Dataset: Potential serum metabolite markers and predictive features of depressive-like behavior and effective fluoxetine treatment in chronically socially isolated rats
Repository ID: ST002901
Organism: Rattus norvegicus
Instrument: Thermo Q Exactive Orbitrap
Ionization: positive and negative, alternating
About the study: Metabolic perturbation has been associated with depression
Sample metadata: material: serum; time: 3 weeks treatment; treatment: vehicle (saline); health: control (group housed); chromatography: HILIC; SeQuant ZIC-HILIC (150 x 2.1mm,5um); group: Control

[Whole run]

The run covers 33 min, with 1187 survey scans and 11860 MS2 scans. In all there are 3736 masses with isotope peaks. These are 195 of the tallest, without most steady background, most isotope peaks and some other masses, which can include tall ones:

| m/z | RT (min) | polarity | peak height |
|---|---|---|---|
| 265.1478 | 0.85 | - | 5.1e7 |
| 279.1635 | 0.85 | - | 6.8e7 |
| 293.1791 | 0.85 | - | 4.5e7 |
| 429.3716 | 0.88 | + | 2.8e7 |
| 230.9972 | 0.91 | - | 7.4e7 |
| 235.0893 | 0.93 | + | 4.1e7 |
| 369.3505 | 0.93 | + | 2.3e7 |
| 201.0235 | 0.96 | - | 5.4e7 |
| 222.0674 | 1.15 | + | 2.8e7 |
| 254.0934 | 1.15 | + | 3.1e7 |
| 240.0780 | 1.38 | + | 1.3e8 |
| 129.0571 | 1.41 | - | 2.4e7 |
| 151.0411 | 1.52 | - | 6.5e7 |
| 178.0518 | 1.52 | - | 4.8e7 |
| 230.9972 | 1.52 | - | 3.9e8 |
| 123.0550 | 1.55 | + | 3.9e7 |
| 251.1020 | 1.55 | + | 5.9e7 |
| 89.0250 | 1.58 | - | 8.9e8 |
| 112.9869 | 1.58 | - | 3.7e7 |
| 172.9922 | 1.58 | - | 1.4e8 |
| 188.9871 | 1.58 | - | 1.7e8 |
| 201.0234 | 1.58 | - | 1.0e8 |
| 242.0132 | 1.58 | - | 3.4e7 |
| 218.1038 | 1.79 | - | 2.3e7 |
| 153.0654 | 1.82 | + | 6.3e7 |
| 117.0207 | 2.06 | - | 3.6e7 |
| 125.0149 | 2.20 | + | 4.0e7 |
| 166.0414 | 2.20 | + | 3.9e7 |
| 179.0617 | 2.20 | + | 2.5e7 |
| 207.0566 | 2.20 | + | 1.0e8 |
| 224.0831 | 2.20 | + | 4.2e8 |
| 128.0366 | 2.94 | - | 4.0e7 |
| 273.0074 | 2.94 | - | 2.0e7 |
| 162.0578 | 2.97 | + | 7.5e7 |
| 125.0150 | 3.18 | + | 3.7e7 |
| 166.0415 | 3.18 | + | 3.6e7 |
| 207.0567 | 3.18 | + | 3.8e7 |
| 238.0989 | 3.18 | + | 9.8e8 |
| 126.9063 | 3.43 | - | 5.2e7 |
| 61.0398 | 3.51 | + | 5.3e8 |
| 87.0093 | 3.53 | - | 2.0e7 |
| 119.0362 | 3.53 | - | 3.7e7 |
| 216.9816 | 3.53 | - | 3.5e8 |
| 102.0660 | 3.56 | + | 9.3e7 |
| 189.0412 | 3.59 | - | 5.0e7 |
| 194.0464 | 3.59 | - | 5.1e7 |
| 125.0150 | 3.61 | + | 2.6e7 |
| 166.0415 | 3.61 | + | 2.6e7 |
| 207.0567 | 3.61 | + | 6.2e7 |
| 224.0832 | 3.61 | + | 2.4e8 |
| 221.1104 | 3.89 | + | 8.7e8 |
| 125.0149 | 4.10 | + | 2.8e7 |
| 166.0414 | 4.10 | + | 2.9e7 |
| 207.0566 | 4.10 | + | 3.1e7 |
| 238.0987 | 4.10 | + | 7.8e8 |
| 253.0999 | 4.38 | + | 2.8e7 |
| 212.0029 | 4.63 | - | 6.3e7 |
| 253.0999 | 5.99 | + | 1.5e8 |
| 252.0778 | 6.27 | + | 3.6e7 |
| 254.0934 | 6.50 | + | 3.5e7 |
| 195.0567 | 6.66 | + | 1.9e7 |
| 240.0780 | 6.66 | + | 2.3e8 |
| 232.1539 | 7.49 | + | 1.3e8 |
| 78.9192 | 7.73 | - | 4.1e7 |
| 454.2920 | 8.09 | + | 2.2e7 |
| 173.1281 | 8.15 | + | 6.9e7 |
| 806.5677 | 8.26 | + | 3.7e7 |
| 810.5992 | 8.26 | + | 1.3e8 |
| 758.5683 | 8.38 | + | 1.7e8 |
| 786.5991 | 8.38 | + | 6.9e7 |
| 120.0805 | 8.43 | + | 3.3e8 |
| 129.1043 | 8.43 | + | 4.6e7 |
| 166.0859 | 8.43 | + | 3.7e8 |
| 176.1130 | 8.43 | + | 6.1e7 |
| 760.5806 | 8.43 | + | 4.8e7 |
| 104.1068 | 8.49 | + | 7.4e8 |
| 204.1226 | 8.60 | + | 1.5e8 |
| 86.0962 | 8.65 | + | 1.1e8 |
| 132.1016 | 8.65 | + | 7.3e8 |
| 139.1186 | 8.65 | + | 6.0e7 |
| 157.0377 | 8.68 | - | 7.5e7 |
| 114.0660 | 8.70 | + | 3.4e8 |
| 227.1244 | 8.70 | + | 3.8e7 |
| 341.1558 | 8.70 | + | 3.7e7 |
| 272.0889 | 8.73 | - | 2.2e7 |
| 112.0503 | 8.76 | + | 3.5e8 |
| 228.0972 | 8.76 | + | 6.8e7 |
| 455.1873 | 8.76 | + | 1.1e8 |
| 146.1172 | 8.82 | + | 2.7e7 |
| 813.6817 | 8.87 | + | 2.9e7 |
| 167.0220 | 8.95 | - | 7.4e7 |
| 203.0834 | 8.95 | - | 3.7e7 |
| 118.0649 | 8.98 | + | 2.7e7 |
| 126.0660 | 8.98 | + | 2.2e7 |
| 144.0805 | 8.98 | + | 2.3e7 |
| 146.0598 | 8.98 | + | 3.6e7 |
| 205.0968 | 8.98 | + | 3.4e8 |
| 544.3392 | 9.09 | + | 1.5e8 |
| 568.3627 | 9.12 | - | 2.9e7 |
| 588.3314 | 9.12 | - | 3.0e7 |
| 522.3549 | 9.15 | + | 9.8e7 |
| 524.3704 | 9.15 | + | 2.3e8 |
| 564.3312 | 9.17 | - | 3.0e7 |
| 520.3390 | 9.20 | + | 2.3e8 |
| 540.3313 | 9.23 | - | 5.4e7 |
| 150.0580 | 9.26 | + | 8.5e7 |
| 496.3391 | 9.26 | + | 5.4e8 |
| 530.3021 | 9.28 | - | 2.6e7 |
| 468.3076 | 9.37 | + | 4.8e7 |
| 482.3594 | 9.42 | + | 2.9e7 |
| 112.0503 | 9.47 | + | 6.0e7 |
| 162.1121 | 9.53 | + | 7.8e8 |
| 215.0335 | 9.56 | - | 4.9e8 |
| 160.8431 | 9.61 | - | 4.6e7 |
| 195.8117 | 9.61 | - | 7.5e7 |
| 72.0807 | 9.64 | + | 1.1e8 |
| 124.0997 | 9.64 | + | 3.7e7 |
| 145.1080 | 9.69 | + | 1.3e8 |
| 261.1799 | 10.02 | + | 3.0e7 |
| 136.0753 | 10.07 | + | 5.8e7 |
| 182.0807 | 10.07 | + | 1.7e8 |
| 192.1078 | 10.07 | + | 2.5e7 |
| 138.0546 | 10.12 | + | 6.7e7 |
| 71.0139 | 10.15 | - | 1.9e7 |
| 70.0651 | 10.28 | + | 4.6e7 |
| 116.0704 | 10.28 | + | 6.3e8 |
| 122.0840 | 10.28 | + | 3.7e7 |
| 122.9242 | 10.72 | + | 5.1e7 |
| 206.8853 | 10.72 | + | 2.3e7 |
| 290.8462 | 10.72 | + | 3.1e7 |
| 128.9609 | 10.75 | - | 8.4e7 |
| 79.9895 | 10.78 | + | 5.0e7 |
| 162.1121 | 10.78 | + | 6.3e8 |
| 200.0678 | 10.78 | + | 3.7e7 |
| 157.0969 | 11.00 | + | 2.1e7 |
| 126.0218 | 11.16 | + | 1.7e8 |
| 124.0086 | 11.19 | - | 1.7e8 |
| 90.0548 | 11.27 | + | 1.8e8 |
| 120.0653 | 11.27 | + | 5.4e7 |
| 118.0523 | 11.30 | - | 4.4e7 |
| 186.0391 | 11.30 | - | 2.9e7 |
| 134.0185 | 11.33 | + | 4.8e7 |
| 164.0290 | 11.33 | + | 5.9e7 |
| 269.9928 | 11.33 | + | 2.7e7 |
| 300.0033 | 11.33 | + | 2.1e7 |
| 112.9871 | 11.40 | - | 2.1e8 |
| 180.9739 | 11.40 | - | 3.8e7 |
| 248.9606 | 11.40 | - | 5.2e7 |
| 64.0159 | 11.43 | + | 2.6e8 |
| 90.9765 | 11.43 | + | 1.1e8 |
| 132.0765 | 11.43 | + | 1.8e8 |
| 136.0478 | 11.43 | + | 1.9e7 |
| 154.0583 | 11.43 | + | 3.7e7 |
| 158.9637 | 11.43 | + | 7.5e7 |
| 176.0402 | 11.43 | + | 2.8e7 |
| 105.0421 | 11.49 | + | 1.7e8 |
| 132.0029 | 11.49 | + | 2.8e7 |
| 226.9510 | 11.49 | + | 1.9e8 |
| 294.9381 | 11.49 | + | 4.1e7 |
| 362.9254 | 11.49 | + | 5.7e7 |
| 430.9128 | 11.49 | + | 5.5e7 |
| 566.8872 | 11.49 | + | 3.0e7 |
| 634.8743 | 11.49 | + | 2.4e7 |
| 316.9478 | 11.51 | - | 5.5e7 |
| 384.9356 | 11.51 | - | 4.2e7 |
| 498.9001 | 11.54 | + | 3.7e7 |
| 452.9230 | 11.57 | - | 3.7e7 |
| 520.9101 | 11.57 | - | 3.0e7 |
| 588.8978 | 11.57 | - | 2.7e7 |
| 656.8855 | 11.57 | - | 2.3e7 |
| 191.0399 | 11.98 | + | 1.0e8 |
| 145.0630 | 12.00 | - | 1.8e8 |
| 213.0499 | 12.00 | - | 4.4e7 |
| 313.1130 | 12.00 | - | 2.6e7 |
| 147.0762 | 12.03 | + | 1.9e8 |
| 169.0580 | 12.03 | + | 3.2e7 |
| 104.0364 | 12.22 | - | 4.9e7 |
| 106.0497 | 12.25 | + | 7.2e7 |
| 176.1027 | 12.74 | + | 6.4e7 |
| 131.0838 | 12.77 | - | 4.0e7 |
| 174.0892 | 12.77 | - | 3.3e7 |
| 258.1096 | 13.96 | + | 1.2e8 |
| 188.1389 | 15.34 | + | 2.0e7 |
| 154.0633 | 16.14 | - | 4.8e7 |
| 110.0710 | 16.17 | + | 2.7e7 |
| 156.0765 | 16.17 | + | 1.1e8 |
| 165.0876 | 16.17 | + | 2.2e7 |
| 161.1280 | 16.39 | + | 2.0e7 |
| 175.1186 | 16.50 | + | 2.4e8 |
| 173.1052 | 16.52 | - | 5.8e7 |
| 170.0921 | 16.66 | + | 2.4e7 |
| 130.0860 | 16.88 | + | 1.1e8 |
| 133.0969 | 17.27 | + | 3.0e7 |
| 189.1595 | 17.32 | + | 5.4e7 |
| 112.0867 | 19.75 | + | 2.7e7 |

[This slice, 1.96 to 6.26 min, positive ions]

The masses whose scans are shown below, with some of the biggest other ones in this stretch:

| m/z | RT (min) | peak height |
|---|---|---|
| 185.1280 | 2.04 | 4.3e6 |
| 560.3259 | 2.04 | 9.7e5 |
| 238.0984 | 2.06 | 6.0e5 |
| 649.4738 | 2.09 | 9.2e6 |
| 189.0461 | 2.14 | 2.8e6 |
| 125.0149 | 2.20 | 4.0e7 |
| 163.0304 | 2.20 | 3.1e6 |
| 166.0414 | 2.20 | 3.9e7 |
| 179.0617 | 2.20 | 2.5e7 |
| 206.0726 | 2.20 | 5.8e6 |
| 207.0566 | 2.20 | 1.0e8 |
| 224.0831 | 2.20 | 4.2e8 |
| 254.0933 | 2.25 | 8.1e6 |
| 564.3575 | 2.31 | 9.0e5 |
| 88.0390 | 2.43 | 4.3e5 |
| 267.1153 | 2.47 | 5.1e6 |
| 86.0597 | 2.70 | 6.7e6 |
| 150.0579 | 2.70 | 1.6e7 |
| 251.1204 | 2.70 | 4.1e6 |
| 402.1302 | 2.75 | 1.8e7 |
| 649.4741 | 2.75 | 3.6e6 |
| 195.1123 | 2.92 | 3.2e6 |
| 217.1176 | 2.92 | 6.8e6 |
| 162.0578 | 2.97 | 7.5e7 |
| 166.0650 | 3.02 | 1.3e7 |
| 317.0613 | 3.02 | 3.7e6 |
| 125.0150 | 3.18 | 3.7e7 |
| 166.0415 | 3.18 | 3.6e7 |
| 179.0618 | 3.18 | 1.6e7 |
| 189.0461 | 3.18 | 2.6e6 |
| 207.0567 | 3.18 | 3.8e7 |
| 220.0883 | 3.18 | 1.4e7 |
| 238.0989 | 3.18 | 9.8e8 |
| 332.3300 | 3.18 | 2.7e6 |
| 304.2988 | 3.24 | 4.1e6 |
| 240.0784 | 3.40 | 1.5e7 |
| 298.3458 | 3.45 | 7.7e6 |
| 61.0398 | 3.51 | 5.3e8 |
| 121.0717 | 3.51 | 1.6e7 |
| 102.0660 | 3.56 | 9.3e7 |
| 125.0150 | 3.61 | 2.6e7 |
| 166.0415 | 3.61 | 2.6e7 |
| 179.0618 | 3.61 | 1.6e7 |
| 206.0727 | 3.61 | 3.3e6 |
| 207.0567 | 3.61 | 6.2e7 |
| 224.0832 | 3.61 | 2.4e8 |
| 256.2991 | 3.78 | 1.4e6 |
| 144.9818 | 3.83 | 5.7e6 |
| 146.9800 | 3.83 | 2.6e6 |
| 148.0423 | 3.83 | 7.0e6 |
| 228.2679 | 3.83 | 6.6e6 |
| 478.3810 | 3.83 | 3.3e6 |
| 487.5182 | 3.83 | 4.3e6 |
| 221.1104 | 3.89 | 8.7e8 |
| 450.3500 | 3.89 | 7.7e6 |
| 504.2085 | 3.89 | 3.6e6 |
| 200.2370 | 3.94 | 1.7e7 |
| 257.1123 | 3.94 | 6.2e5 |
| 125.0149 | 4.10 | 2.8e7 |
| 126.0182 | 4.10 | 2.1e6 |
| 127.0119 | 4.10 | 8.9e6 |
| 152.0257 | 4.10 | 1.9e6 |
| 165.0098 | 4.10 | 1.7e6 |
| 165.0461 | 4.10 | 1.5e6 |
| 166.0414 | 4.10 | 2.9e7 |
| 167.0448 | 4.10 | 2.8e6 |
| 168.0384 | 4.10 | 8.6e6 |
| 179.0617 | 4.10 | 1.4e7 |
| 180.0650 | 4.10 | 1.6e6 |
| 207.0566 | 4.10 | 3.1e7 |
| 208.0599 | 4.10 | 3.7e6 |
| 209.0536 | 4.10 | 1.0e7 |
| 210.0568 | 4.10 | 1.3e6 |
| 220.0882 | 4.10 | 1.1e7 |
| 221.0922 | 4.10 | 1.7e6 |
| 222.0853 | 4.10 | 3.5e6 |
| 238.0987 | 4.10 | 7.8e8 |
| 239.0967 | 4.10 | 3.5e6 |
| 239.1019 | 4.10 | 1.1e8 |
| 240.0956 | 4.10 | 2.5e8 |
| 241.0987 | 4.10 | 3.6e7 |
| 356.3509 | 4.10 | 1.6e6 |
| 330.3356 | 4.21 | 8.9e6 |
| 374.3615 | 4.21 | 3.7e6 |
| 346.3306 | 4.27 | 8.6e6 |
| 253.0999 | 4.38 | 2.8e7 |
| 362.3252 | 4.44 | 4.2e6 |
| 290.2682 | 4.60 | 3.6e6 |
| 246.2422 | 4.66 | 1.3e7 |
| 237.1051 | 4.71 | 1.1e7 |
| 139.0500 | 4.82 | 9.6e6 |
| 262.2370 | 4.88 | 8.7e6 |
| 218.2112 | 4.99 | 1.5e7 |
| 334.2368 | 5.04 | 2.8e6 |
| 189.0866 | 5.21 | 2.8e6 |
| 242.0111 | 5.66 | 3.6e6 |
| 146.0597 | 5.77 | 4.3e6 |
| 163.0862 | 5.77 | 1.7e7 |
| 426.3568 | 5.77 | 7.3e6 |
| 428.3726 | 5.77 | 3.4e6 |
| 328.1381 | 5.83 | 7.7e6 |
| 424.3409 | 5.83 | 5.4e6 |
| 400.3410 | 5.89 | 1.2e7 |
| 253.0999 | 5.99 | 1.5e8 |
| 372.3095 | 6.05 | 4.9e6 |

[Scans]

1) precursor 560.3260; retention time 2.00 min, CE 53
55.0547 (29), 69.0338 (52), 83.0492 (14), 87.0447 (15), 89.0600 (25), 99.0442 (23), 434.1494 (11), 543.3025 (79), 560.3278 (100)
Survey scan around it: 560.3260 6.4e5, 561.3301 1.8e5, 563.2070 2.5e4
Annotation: Mass differences fit NH3 to 543.3025. Tentative formulas, best first: C24H50NO13+ 0.56; C37H42N3O2+ 0.31. The first would be C24H46O13 as [M+NH4]+. Under C24H50NO13+: peaks explained: 543.3025 C24H47O13+, 99.0442 C5H7O2+, 89.0600 C4H9O2+, 87.0447 C4H7O2+, 83.0492 C5H7O+, 69.0338 C4H5O+, 55.0547 C4H7+. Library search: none.

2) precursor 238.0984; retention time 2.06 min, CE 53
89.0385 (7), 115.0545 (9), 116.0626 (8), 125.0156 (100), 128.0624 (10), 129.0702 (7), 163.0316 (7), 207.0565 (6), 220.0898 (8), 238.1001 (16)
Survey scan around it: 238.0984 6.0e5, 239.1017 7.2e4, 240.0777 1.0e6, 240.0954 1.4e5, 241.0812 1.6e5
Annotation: Level 3: C13H16ClNO | [M+H]+ | Ketamine or isomer | C1(=O)CCCCC1(NC)c1ccccc1Cl. Class: Benzene and substituted derivatives.
Fragment ions:
- 238.1001 C13H17ClNO+ (precursor)
- 163.0316 C10H8Cl+ loss of C3H9NO
- 129.0702 C10H9+
- 128.0624 C10H8+•
- 125.0156 C7H6Cl+
- 115.0545 C9H7+
- 89.0385 C7H5+

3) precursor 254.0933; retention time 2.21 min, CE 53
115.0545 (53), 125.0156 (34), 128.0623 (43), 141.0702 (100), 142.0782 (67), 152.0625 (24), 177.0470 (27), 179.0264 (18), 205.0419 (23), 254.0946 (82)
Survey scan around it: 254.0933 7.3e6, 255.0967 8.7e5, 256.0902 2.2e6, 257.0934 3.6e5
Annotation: C13H17ClNO2+; most likely C13H16ClNO2 as [M+H]+. No structure assigned. (p = 0.76).
Fragment ions:
- 254.0946 C13H17ClNO2+ (precursor)
- 205.0419 C12H10ClO+
- 179.0264 C10H8ClO+ loss of C3H9NO
- 177.0470 C11H10Cl+ loss of C2H7NO2
- 152.0625 C12H8+•
- 142.0782 C11H10+•
- 141.0702 C11H9+
- 128.0623 C10H8+•
- 125.0156 C7H6Cl+
- 115.0545 C9H7+
Candidates for C13H16ClNO2 [M+H]+, with the chance of each:
- 4-Hydroxyketamine, CNC1(c2ccccc2Cl)CC(O)CCC1=O 13%
- Cyclohexanone, 2-(2-chlorophenyl)-6-hydroxy-2-(methylamino), CNC1(c2ccccc2Cl)CCCC(O)C1=O 12%
- CNC1(c2ccccc2Cl)CCC(O)CC1=O 9%
- other 66%

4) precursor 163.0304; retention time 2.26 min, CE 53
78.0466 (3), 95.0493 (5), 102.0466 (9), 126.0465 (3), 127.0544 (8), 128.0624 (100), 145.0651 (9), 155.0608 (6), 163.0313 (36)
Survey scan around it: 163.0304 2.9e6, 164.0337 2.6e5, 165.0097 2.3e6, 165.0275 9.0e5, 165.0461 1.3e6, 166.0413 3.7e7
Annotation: C10H8Cl+; most likely C10H7Cl as [M+H]+. No structure assigned. (p = 0.98).
Fragment ions:
- 163.0313 C10H8Cl+ (precursor)
- 128.0624 C10H8+•
- 127.0544 C10H7+ loss of HCl

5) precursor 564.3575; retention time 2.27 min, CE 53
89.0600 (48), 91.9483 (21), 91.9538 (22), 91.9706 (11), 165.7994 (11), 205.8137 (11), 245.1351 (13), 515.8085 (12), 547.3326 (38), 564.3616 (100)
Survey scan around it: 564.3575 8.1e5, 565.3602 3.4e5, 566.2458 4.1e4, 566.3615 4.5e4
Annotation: Likely dodecaethylene glycol, OCCOCCOCCOCCOCCOCCOCCOCCOCCOCCOCCOCCO (C24H50O13, [M+NH4]+).

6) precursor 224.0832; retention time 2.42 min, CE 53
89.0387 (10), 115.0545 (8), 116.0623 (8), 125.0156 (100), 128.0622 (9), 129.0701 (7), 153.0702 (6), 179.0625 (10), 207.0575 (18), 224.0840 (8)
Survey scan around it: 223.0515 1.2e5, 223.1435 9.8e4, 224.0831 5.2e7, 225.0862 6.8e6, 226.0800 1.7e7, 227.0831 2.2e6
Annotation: C12H14ClNO, [M+H]+: Norketamine or an isomer (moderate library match). NC1(c2ccccc2Cl)CCCCC1=O. Compound class: Benzenoids / Benzene and substituted derivatives.
Fragment ions:
- 224.0840 C12H15ClNO+ (precursor)
- 207.0575 C12H12ClO+ loss of NH3
- 179.0625 C11H12Cl+ loss of CH3NO
- 129.0701 C10H9+ loss of C2H6ClNO
- 125.0156 C7H6Cl+ loss of C5H9NO
- 115.0545 C9H7+

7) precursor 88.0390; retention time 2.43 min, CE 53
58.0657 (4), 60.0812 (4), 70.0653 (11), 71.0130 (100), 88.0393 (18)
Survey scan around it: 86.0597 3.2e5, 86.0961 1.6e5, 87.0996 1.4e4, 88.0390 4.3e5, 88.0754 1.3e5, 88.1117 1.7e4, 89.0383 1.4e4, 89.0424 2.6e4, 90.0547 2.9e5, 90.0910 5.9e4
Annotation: The ion is C3H6NO2+. (p = 1.00).
Fragment ions:
- 88.0393 C3H6NO2+ (precursor)
- 71.0130 C3H3O2+ loss of NH3

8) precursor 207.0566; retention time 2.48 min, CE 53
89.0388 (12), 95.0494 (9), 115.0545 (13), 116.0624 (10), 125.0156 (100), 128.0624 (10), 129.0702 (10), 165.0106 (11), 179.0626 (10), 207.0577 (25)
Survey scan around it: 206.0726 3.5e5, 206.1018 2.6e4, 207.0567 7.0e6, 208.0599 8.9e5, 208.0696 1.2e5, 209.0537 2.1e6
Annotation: Elutes with scan 6, and together they fit one molecule, C12H14ClNO, as [M+H]+ there and [M+H-NH3]+ here. The ion is then C12H12ClO+.
Fragment ions:
- 207.0577 C12H12ClO+ (precursor)
- 179.0626 C11H12Cl+ loss of CO
- 165.0106 C9H6ClO+ loss of C3H6
- 129.0702 C10H9+ loss of C2H3ClO
- 128.0624 C10H8+•
- 125.0156 C7H6Cl+ loss of C5H6O
- 116.0624 C9H8+•
- 115.0545 C9H7+ loss of C3H5ClO
- 95.0494 C6H7O+
- 89.0388 C7H5+
Candidates for C12H13ClO2 [M+H-H2O]+, with the chance of each:
- 2-(2-chlorophenyl)-2-hydroxycyclohexan-1-one, O=C1CCCCC1(O)c1ccccc1Cl 15%
- other 85%

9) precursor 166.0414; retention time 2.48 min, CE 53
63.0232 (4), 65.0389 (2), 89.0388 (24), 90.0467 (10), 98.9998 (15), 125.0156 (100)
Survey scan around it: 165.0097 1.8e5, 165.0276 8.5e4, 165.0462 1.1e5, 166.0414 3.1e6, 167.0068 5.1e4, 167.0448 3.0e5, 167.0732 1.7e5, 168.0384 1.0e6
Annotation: The ion is C9H9ClN+. (p = 0.99). Class: Benzene and substituted derivatives.
Fragment ions:
- 125.0156 C7H6Cl+ loss of C2H3N
- 98.9998 C5H4Cl+ loss of C4H5N
- 90.0467 C7H6+•
- 89.0388 C7H5+ loss of C2H4ClN
- 63.0232 C5H3+

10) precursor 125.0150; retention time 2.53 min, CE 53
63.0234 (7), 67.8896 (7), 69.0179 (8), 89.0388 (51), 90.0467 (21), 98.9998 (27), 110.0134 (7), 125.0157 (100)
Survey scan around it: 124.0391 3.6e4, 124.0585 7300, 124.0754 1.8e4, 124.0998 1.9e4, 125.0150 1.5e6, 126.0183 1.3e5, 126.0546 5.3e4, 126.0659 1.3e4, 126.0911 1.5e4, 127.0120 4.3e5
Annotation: Comes out with scan 6, which has this ion among its fragments, so it may be a piece broken off in the ion source. Without that clue: The ion is C7H6Cl+. (p = 0.99).
Fragment ions:
- 125.0157 C7H6Cl+ (precursor)
- 98.9998 C5H4Cl+ loss of C2H2
- 90.0467 C7H6+•
- 89.0388 C7H5+ loss of HCl
- 63.0234 C5H3+ loss of C2H3Cl

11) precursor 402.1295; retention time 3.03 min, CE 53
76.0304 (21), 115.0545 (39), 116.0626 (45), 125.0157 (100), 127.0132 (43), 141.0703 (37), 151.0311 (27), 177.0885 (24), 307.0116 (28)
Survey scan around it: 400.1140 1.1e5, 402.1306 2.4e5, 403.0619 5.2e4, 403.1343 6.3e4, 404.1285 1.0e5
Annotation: Formula: undetermined. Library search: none.

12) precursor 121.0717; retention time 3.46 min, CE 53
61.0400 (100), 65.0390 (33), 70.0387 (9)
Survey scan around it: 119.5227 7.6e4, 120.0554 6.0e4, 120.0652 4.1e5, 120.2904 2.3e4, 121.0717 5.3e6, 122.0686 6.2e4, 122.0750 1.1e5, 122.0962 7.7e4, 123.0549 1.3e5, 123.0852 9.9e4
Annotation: The ion is C2H9N4O2+. (p = 1.00)

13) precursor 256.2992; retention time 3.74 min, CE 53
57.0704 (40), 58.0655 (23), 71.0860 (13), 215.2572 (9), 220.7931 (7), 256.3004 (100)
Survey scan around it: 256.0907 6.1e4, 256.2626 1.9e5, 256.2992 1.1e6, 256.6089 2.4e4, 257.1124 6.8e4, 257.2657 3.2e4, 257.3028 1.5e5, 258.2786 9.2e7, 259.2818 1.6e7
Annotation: The ion is C17H38N+. (p = 1.00). Class: Organonitrogen compounds.
Fragment ions:
- 256.3004 C17H38N+ (precursor)
- 71.0860 C5H11+
- 58.0655 C3H8N+
- 57.0704 C4H9+

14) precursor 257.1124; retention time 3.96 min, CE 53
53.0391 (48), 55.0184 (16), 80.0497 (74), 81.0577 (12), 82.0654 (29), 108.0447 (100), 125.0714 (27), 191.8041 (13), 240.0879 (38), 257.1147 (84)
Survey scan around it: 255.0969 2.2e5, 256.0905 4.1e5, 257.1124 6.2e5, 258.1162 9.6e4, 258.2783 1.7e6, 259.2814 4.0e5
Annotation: C11H17N2O5+; most likely C11H16N2O5 as [M+H]+. No structure assigned. (p = 0.73).
Fragment ions:
- 257.1147 C11H17N2O5+ (precursor)
- 240.0879 C11H14NO5+ loss of NH3
- 125.0714 C6H9N2O+
- 108.0447 C6H6NO+
- 82.0654 C5H8N+
- 80.0497 C5H6N+
- 55.0184 C3H3O+
- 53.0391 C4H5+
Candidates for C11H16N2O5 [M+H]+, with the chance of each:
- 1-(beta-Ribofuranosyl)-1,4-dihydronicotinamide, NC(=O)C1=CN(C2OC(CO)C(O)C2O)C=CC1 49%
- other 51%

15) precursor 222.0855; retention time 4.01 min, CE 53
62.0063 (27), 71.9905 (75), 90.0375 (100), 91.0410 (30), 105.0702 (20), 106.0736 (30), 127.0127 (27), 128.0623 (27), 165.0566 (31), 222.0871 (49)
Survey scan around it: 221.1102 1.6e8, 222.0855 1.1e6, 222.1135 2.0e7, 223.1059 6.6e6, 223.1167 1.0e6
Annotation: The ion is C13H15ClN+. What was isolated is the M+2 isotope of that ion. The spectrum may be mixed.

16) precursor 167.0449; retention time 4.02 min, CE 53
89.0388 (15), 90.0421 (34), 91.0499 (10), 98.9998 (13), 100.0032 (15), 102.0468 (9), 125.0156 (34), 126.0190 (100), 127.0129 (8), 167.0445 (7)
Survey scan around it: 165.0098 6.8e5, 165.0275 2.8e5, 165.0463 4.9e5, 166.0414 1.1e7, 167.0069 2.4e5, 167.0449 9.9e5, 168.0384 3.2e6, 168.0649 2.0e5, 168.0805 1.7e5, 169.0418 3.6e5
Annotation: The ion is C9H9ClN+. What was isolated is the M+1 isotope of that ion.

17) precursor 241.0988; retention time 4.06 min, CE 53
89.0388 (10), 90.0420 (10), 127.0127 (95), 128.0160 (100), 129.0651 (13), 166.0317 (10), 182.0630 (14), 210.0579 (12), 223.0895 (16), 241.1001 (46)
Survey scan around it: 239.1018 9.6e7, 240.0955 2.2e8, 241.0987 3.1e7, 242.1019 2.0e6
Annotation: Tentative composition C11H15N2O4+. What was isolated is the M+2 isotope of that ion.

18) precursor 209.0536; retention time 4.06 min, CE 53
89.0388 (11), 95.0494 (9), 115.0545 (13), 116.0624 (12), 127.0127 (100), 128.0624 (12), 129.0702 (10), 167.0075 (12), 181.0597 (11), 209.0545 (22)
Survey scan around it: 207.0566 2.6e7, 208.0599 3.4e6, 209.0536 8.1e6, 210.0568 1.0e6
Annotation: The ion is C12H12ClO+. What was isolated is the M+2 isotope of that ion.

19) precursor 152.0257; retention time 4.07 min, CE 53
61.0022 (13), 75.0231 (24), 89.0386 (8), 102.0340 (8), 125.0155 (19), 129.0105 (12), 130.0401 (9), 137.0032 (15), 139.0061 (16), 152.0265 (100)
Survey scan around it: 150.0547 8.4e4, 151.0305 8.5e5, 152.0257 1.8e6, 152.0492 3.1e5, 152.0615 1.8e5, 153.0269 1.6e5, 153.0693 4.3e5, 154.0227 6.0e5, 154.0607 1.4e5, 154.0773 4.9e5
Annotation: Mass differences fit HCN to 125.0155. Formula: undetermined. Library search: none.

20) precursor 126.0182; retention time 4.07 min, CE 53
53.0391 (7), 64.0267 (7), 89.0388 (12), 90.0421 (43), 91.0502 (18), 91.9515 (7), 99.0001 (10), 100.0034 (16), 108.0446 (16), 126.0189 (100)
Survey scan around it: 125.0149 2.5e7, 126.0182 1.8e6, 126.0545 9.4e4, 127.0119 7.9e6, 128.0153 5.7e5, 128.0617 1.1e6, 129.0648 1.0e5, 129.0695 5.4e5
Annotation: The ion is C7H6Cl+. What was isolated is the M+1 isotope of that ion.

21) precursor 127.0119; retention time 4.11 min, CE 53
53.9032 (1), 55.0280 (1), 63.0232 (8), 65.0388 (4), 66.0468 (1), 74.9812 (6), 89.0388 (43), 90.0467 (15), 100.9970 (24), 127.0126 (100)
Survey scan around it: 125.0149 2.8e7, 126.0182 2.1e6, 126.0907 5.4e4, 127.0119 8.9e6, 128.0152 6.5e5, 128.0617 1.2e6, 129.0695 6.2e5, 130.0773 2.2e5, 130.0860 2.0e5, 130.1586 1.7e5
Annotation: The ion is C7H6Cl+. What was isolated is the M+2 isotope of that ion. (p = 0.94)

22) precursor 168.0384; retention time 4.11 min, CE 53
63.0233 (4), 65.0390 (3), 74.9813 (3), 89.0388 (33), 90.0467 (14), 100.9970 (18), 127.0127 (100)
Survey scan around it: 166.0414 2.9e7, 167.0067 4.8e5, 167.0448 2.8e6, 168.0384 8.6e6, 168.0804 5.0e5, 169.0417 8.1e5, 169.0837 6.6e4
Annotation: The ion is C9H9ClN+. What was isolated is the M+2 isotope of that ion.

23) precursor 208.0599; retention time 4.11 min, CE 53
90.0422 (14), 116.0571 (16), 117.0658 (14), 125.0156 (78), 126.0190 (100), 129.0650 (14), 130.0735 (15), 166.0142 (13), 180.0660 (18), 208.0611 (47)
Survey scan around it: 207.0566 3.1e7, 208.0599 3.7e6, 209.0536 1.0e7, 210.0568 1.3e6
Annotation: The ion is C12H12ClO+. What was isolated is the M+1 isotope of that ion.

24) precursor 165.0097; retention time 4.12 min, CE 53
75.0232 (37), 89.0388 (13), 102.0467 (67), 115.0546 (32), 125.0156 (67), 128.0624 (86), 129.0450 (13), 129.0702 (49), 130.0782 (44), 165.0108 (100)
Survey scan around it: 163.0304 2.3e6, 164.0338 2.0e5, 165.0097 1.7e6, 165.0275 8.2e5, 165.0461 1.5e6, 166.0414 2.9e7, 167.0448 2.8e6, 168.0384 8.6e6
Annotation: Formula: undetermined. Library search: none. The spectrum may be mixed.

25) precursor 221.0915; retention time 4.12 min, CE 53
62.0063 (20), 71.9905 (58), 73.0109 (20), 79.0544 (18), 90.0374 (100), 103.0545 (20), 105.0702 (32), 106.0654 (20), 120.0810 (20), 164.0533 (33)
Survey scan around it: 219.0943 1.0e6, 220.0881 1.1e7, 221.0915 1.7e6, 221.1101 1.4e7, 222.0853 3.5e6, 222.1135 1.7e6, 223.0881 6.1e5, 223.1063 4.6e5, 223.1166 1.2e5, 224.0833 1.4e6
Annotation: Tentative composition C13H15ClN+. What was isolated is the M+1 isotope of that ion. The spectrum may be mixed.

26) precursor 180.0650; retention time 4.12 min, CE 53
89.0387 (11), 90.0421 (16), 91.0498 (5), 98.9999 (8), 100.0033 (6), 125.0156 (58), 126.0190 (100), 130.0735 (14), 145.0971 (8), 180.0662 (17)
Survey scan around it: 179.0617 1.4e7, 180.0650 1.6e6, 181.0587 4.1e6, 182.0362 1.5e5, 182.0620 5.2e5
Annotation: The ion is C11H12Cl+. What was isolated is the M+1 isotope of that ion.

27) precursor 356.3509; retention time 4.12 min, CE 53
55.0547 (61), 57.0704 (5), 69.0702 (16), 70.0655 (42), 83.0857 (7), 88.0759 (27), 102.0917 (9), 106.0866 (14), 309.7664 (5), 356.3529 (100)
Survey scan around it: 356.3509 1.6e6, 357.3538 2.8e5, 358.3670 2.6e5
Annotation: [M+H]+ of C22H45NO2; a weak lead is n-oleyldiethanolamine, CCCCCCCCC=CCCCCCCCCN(CCO)CCO or something close to it. (p = 0.69).
Fragment ions:
- 356.3529 C22H46NO2+ (precursor)
- 106.0866 C4H12NO2+
- 102.0917 C5H12NO+
- 88.0759 C4H10NO+
- 83.0857 C6H11+
- 70.0655 C4H8N+
- 69.0702 C5H9+
- 57.0704 C4H9+
- 55.0547 C4H7+

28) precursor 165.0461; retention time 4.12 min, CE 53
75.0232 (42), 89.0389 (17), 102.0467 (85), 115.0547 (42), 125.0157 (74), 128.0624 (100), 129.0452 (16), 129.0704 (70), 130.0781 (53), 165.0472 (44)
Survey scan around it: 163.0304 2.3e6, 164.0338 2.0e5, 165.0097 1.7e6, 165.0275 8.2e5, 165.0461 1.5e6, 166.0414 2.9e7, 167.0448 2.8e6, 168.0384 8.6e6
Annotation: The ion is C10H10Cl+. (p = 0.95) The spectrum may be mixed.
Fragment ions:
- 165.0472 C10H10Cl+ (precursor)
- 130.0781 C10H10+•
- 129.0704 C10H9+ loss of HCl
- 125.0157 C7H6Cl+ loss of C3H4
- 115.0547 C9H7+ loss of CH3Cl
- 102.0467 C8H6+•
- 89.0389 C7H5+ loss of C3H5Cl
Candidates for C10H11ClO [M+H-H2O]+, with the chance of each:
- 1-(4-chlorophenyl)cyclobutan-1-ol, OC1(c2ccc(Cl)cc2)CCC1 15%
- 1-(2-chlorophenyl)cyclobutan-1-ol, OC1(c2ccccc2Cl)CCC1 5%
- other 80%

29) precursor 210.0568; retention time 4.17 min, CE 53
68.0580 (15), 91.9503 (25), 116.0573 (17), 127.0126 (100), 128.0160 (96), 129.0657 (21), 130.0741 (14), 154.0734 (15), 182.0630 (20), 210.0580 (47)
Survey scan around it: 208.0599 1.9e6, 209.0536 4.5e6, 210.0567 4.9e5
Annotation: Probably not a sample metabolite as such: iron adduct ion, FeC9H16NO+. This scan alone may not settle the call. (p = 0.90)

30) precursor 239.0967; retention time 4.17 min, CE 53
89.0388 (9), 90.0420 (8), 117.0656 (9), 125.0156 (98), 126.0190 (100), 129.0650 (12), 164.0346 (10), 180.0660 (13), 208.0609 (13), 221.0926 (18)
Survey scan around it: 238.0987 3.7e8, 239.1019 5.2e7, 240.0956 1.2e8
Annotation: Formula: undetermined. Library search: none. The spectrum may be mixed.

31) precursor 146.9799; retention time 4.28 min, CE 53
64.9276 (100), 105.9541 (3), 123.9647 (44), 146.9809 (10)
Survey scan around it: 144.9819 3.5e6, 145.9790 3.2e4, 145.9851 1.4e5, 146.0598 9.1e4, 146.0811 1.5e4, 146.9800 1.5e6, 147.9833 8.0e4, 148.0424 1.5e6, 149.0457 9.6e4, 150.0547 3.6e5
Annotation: Likely inorganic or metal-containing ion. (p = 0.80)

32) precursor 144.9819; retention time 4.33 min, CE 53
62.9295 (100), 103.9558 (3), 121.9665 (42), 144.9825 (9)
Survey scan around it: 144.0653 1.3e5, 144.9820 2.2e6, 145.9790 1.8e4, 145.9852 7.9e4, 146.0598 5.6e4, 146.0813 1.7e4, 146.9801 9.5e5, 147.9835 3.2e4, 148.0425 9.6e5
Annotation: Likely inorganic or metal-containing ion. (p = 0.80)

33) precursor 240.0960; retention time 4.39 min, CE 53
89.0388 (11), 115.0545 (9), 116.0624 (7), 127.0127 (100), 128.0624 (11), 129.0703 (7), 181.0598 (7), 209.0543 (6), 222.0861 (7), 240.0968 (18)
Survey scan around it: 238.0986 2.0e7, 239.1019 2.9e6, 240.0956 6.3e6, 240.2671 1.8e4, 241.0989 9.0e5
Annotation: The ion is C13H17ClNO+. What was isolated is the M+2 isotope of that ion.

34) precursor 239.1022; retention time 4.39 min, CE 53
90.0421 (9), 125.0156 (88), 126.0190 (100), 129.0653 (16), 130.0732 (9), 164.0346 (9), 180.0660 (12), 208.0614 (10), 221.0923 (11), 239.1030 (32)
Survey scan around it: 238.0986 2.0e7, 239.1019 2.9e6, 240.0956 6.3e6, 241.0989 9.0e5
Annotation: The ion is C13H17ClNO+. What was isolated is the M+1 isotope of that ion.

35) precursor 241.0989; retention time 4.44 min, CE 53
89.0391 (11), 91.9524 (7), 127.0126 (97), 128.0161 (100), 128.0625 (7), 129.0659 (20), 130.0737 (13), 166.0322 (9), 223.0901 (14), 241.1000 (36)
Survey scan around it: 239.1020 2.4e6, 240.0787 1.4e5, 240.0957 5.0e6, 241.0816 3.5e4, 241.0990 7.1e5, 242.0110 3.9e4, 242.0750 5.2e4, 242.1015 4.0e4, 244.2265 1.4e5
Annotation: Probably not a sample metabolite as such: iron adduct ion, FeC10H21N2O+. This scan alone may not settle the call. (p = 0.88)

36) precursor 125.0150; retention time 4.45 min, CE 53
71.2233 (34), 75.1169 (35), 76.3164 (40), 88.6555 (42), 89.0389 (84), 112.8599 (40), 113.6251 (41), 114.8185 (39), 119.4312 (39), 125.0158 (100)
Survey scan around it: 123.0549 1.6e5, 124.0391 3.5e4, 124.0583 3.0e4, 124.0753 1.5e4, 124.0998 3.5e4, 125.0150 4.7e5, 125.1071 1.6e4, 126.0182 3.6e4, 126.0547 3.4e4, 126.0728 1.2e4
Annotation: The ion is C7H6Cl+. This scan alone may not settle the call. Much of the strong signal is not assigned to this ion.

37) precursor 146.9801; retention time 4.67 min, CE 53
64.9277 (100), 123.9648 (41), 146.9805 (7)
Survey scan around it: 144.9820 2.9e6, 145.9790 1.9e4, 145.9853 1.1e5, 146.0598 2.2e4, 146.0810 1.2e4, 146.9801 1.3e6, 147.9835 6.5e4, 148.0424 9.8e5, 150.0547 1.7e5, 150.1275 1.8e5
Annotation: Likely inorganic or metal-containing ion. This scan alone may not settle the call. (p = 0.78)

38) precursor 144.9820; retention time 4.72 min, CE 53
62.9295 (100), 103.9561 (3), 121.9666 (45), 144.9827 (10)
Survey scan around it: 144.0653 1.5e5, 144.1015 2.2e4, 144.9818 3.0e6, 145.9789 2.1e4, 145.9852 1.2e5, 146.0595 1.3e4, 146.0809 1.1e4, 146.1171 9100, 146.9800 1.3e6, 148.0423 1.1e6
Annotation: Likely inorganic or metal-containing ion. (p = 0.80)

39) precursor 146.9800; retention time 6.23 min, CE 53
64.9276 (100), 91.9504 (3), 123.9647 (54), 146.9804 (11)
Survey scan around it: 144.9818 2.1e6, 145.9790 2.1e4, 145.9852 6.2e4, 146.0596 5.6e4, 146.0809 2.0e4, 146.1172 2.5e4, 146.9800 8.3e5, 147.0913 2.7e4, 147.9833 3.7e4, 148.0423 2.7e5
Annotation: Likely inorganic or metal-containing ion. This scan alone may not settle the call. (p = 0.78)

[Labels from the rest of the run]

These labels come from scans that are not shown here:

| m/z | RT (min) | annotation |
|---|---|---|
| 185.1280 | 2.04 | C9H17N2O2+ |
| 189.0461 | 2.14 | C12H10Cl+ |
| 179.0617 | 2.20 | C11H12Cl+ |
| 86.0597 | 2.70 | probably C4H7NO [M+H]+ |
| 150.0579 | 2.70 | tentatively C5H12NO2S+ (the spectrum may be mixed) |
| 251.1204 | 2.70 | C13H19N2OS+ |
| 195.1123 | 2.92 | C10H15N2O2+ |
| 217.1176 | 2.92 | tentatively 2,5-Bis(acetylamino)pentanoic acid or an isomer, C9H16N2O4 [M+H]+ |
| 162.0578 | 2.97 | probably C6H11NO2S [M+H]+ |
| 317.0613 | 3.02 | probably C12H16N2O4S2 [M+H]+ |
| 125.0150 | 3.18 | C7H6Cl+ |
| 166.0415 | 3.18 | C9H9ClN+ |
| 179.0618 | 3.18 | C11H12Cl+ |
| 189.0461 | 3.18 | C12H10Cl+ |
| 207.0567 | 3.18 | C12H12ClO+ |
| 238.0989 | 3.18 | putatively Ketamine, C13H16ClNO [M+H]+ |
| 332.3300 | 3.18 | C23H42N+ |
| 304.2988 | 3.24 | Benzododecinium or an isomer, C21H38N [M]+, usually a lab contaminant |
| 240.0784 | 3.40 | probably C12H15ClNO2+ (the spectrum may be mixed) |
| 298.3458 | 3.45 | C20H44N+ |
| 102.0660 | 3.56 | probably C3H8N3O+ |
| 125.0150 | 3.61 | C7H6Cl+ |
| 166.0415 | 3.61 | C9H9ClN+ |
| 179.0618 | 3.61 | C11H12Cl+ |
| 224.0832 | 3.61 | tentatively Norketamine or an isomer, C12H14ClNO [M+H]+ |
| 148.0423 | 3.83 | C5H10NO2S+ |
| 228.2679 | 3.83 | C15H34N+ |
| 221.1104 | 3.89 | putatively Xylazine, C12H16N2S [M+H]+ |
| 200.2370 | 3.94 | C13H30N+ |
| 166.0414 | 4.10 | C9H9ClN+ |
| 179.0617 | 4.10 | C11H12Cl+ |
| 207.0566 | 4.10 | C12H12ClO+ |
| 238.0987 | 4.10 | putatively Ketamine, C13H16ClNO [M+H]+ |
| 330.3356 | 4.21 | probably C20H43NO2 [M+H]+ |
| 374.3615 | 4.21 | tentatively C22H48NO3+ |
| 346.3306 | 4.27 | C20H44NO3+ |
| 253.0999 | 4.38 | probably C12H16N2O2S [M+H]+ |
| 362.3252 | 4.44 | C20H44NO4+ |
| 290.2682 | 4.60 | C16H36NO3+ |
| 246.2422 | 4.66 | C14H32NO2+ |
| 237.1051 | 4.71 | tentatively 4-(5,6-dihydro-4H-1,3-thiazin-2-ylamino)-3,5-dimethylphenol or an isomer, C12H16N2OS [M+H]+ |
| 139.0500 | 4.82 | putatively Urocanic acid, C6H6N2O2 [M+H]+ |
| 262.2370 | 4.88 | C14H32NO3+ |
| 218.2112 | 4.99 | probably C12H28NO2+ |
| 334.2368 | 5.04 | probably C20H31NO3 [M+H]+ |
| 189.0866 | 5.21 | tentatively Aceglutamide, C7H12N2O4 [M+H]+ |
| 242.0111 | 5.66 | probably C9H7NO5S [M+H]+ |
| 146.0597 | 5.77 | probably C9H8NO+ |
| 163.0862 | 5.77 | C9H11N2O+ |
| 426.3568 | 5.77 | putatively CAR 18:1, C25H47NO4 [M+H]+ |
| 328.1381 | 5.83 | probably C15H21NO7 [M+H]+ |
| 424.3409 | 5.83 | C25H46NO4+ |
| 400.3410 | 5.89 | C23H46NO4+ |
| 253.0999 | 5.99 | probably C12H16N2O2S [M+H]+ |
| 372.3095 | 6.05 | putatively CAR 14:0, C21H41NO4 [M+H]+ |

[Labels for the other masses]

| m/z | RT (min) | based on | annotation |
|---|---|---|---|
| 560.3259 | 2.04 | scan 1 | no label |
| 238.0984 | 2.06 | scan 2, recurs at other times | tentatively Ketamine or an isomer, C13H16ClNO [M+H]+ (perhaps background, or a peak's tail) |
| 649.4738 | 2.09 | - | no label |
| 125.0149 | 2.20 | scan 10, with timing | C7H6Cl+, probably an in-source fragment of the molecule that gives 224.0831 (tentatively Norketamine or an isomer) |
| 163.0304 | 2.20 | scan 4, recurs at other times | probably C10H7Cl [M+H]+ (perhaps background, or a peak's tail) |
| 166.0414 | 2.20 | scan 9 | C9H9ClN+ |
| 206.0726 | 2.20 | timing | probably [M+H-H2O]+ of the molecule that gives 224.0831 (tentatively Norketamine or an isomer) |
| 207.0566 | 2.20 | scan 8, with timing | probably [M+H-NH3]+ of the molecule that gives 224.0831 (tentatively Norketamine or an isomer) |
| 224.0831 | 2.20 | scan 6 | tentatively Norketamine or an isomer, C12H14ClNO [M+H]+ |
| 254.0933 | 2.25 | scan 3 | probably C13H16ClNO2 [M+H]+ |
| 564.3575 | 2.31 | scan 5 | likely dodecaethylene glycol, C24H50O13 [M+NH4]+, usually a lab contaminant |
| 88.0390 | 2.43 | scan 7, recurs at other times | C3H6NO2+ (perhaps background, or a peak's tail) |
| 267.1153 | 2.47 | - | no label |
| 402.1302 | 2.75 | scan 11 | no label |
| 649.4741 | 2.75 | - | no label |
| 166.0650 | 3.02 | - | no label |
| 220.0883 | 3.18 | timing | probably [M+H-H2O]+ of the molecule that gives 238.0989 (putatively Ketamine) |
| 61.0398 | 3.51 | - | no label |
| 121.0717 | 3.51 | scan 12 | C2H9N4O2+ |
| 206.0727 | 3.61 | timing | probably [M+H-H2O]+ of the molecule that gives 224.0832 (tentatively Norketamine or an isomer) |
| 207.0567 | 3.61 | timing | probably [M+H-NH3]+ of the molecule that gives 224.0832 (tentatively Norketamine or an isomer) |
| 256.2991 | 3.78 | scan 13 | C17H38N+ |
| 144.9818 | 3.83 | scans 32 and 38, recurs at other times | probably an inorganic or metal-containing ion (perhaps background, or a peak's tail) |
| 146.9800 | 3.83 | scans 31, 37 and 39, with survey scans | probably an isotope peak of 144.9818 |
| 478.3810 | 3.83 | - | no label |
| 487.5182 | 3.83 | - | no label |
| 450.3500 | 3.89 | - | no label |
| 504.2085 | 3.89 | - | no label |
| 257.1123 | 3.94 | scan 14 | probably C11H16N2O5 [M+H]+ |
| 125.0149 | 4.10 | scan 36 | probably C7H6Cl+ (the spectrum may be mixed) |
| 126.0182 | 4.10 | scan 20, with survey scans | probably an isotope peak of 125.0149 |
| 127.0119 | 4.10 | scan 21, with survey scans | probably an isotope peak of 125.0149 |
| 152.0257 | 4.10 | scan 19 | no label |
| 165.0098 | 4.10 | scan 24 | no label |
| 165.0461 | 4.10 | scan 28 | C10H10Cl+ (the spectrum may be mixed) |
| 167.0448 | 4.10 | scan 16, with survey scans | probably an isotope peak of 166.0414 |
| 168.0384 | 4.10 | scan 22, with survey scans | probably an isotope peak of 166.0414 |
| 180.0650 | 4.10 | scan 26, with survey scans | probably an isotope peak of 179.0617 |
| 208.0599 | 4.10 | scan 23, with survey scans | probably an isotope peak of 207.0566 |
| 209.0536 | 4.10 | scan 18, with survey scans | probably an isotope peak of 207.0566 |
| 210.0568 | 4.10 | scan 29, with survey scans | probably an isotope peak of 207.0566 |
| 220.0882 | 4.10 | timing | probably [M+H-H2O]+ of the molecule that gives 238.0987 (putatively Ketamine) |
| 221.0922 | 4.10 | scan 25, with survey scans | probably an isotope peak of 220.0882 |
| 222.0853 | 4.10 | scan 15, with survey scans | probably an isotope peak of 220.0882 |
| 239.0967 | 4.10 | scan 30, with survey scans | probably an isotope peak of 238.0987 |
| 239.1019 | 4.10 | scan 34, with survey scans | probably an isotope peak of 238.0987 |
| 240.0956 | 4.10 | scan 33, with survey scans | probably an isotope peak of 238.0987 |
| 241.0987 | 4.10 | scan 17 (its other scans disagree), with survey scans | probably an isotope peak of 238.0987 |
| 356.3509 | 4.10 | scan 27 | tentatively n-oleyldiethanolamine or an isomer, C22H45NO2 [M+H]+, usually a lab contaminant |
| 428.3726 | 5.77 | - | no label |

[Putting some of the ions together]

- At 2.20 min, 4 masses probably come from one molecule, tentatively Norketamine or an isomer (C12H14ClNO): 224.0831 [M+H]+, 206.0726 [M+H-H2O]+, 207.0566 [M+H-NH3]+ and 125.0149 fragment.
- At 3.18 min, 2 masses probably come from one molecule, putatively Ketamine (C13H16ClNO): 238.0989 [M+H]+ and 220.0883 [M+H-H2O]+.
- At 3.61 min, 3 masses probably come from one molecule, tentatively Norketamine or an isomer (C12H14ClNO): 224.0832 [M+H]+, 206.0727 [M+H-H2O]+ and 207.0567 [M+H-NH3]+.
- At 4.10 min, 2 masses probably come from one molecule, putatively Ketamine (C13H16ClNO): 238.0987 [M+H]+ and 220.0882 [M+H-H2O]+.